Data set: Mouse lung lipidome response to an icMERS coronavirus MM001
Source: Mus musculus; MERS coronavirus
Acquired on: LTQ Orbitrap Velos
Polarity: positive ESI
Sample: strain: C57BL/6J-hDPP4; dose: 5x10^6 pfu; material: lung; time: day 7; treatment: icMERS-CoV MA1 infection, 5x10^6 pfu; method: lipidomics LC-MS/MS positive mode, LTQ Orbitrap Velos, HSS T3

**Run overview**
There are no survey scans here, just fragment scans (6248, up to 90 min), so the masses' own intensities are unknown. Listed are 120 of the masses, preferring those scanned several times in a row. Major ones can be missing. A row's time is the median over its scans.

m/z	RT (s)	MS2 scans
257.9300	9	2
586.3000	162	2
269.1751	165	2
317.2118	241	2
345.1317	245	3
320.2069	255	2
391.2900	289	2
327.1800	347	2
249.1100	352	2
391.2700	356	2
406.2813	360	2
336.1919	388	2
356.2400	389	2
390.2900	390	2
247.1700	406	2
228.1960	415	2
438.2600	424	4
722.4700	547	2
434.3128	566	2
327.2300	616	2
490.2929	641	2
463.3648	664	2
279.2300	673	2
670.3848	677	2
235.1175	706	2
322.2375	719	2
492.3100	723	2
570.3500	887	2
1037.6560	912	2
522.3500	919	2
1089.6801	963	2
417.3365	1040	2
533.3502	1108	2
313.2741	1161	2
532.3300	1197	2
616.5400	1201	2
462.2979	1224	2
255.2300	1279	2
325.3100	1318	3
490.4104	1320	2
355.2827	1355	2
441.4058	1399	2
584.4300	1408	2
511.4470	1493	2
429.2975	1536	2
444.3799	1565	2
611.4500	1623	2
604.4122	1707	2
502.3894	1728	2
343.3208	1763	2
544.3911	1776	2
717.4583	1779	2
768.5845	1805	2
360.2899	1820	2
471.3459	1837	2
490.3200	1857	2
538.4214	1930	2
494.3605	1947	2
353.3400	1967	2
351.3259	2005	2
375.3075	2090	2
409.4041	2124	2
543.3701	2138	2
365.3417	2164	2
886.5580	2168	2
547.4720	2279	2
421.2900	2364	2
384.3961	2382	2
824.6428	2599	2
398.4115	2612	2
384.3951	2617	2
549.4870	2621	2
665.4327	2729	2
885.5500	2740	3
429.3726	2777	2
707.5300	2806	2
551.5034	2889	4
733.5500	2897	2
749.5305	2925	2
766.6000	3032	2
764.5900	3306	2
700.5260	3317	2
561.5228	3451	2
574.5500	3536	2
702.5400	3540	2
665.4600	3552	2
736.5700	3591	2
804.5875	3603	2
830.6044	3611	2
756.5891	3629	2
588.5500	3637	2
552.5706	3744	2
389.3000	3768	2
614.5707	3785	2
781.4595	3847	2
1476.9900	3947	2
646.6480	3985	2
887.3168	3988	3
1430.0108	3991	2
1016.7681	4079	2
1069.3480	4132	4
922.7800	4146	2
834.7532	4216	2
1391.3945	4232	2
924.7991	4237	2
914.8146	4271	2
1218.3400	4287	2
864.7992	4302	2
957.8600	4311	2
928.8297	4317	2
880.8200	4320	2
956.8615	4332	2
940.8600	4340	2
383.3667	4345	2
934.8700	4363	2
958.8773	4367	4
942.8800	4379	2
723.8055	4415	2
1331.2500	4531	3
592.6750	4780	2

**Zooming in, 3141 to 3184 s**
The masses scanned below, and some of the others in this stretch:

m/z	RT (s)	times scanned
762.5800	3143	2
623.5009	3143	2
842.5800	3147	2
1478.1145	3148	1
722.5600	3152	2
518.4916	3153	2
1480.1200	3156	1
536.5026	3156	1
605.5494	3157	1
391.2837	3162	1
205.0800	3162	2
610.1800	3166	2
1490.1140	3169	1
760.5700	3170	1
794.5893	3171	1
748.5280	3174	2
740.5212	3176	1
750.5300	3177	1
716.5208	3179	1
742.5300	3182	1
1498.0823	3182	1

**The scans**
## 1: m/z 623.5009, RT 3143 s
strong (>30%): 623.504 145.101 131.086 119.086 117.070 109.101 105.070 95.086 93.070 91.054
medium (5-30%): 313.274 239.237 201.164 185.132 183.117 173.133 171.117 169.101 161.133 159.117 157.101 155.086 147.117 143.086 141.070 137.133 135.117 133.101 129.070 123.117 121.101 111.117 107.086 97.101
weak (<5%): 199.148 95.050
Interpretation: C41H67O4+; most likely C41H68O5 as [M+H-H2O]+. No structure assigned. (p = 0.96).
Assigned peaks:
- 91.054: C7H7+
- 93.070: C7H9+
- 95.050: C6H7O+
- 95.086: C7H11+
- 97.101: C7H13+
- 105.070: C8H9+
- 107.086: C8H11+
- 109.101: C8H13+
- 111.117: C8H15+
- 117.070: C9H9+
- 119.086: C9H11+
- 121.101: C9H13+
- 123.117: C9H15+
- 129.070: C10H9+
- 131.086: C10H11+
- 133.101: C10H13+
- 135.117: C10H15+
- 137.133: C10H17+
- 141.070: C11H9+
- 143.086: C11H11+
- 145.101: C11H13+
- 147.117: C11H15+
- 155.086: C12H11+
- 157.101: C12H13+
- 159.117: C12H15+
- 161.133: C12H17+
- 169.101: C13H13+
- 171.117: C13H15+
- 173.133: C13H17+
- 183.117: C14H15+
- 185.132: C14H17+
- 199.148: C15H19+
- 201.164: C15H21+
- 239.237: C16H31O+
- 313.274: C19H37O3+
- 623.504: precursor

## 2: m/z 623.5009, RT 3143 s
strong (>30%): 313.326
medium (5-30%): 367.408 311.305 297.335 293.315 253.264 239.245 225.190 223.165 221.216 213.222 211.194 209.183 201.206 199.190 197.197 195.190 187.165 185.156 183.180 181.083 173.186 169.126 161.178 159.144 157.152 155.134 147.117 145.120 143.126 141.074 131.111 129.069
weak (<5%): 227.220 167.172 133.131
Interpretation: Composition C41H67O4+; not identified further. A better scan would help confirm this. Some main peaks are unassigned, so the spectrum may be mixed.

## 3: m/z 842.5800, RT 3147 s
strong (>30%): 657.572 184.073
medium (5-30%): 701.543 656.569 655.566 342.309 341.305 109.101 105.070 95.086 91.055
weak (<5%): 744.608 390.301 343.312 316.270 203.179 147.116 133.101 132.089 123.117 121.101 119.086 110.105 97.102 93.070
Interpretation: By mass alone: 109.101 C8H13+, 105.070 C8H9+, 95.086 C7H11+, 91.055 C7H7+.

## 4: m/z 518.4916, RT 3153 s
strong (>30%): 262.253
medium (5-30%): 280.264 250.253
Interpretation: Composition C34H64NO2+; not identified further. (p = 1.00).
Assigned peaks:
- 250.253: C17H32N+
- 262.253: C18H32N+
- 280.264: C18H34NO+

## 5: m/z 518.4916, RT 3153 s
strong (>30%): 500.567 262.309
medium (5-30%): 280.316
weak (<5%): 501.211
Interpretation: Composition C34H64NO2+; not identified further. A better scan would help confirm this. Some main peaks are unassigned, so the spectrum may be mixed.

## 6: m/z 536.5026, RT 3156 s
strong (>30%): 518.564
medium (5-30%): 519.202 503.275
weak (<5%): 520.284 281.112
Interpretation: Reads as siloxane background ion. A better scan would help confirm this. (p = 0.92)

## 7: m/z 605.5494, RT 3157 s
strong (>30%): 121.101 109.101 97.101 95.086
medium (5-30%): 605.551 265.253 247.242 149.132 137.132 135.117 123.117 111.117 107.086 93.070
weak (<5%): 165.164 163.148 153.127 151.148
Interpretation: C39H73O4+; most likely C39H74O5 as [M+H-H2O]+. No structure assigned. (p = 0.95).
Assigned peaks:
- 93.070: C7H9+
- 95.086: C7H11+
- 97.101: C7H13+
- 107.086: C8H11+
- 109.101: C8H13+
- 111.117: C8H15+
- 121.101: C9H13+
- 123.117: C9H15+
- 135.117: C10H15+
- 137.132: C10H17+
- 149.132: C11H17+
- 151.148: C11H19+
- 163.148: C12H19+
- 247.242: C18H31+
- 265.253: C18H33O+
- 605.551: precursor

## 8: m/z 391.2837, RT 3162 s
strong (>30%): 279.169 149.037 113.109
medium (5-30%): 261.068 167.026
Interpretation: Ion formula probably C24H39O4+. A better scan would help confirm this. Some main peaks are unassigned, so the spectrum may be mixed.

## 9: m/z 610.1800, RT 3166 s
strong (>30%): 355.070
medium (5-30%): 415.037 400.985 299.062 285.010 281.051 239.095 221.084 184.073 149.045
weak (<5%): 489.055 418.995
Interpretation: Reads as siloxane background ion. A better scan would help confirm this. (p = 0.92)

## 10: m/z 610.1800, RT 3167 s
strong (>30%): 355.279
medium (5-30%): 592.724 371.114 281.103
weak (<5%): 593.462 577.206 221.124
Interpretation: Reads as siloxane background ion. A better scan would help confirm this. (p = 0.93)

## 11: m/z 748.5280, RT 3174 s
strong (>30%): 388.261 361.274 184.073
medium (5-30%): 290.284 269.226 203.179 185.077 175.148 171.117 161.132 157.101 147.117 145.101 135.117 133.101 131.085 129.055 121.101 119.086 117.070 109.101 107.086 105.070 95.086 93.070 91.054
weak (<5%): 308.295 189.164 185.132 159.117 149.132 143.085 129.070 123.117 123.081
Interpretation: Composition C43H75NO7P+; not identified further. (p = 1.00). Class: Glycerophospholipids.
Assigned peaks:
- 91.054: C7H7+
- 93.070: C7H9+
- 95.086: C7H11+
- 105.070: C8H9+
- 107.086: C8H11+
- 109.101: C8H13+
- 117.070: C9H9+
- 119.086: C9H11+
- 121.101: C9H13+
- 129.055: C6H9O3+
- 131.085: C10H11+
- 133.101: C10H13+
- 135.117: C10H15+
- 145.101: C11H13+
- 147.117: C11H15+
- 157.101: C12H13+
- 161.132: C12H17+
- 171.117: C13H15+
- 175.148: C13H19+
- 184.073: C5H15NO4P+
- 185.132: C14H17+
- 203.179: C15H23+
- 269.226: C20H29+
- 290.284: C20H36N+
- 308.295: C20H38NO+
- 361.274: C23H37O3+

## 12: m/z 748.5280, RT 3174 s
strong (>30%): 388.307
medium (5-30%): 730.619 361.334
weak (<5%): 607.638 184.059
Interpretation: Ion formula probably C43H75NO7P+.

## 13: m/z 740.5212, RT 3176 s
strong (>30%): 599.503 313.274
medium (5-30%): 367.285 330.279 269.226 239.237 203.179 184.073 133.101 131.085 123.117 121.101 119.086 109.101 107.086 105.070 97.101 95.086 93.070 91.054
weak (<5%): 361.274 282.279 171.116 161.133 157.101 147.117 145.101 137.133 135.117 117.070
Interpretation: Composition C41H75NO8P+; not identified further. (p = 1.00).
Assigned peaks:
- 91.054: C7H7+
- 93.070: C7H9+
- 95.086: C7H11+
- 97.101: C7H13+
- 105.070: C8H9+
- 107.086: C8H11+
- 109.101: C8H13+
- 117.070: C9H9+
- 119.086: C9H11+
- 121.101: C9H13+
- 123.117: C9H15+
- 131.085: C10H11+
- 133.101: C10H13+
- 137.133: C10H17+
- 147.117: C11H15+
- 184.073: C5H15NO4P+
- 203.179: C15H23+
- 239.237: C16H31O+
- 269.226: C20H29+
- 313.274: C19H37O3+
- 330.279: C22H36NO+
- 361.274: C23H37O3+
- 367.285: C22H39O4+
- 599.503: C39H67O4+

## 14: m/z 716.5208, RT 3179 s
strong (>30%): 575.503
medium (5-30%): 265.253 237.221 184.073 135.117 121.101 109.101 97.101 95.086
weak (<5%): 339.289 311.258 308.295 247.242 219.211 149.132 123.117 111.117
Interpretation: Composition C39H75NO8P+; not identified further. (p = 1.00).
Assigned peaks:
- 95.086: C7H11+
- 97.101: C7H13+
- 109.101: C8H13+
- 121.101: C9H13+
- 123.117: C9H15+
- 135.117: C10H15+
- 149.132: C11H17+
- 184.073: C5H15NO4P+
- 237.221: C16H29O+
- 265.253: C18H33O+
- 575.503: C37H67O4+

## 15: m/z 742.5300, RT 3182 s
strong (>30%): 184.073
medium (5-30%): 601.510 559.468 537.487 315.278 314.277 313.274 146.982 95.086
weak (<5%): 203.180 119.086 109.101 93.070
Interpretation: Ion formula probably C41H75NO8P+. What was isolated is the M+2 isotope of that ion. (p = 0.56)

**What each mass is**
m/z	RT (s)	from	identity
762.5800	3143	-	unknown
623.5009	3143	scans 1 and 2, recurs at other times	probably C41H68O5 [M+H-H2O]+ (perhaps background, or a peak's tail)
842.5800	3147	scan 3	unknown
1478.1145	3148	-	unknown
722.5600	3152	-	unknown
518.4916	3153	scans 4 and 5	C34H64NO2+
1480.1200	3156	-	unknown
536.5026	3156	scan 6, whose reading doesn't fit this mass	unknown
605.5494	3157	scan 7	probably C39H74O5 [M+H-H2O]+
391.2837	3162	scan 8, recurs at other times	tentatively C24H39O4+ (the spectrum may be mixed) (perhaps background, or a peak's tail)
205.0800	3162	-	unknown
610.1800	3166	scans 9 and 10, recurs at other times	probably a siloxane background ion (perhaps background, or a peak's tail)
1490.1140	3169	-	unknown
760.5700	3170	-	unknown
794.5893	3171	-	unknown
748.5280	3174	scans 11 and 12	C43H75NO7P+
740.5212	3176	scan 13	C41H75NO8P+
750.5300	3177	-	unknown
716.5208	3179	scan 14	C39H75NO8P+
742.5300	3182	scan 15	perhaps an isotope peak of C41H75NO8P+
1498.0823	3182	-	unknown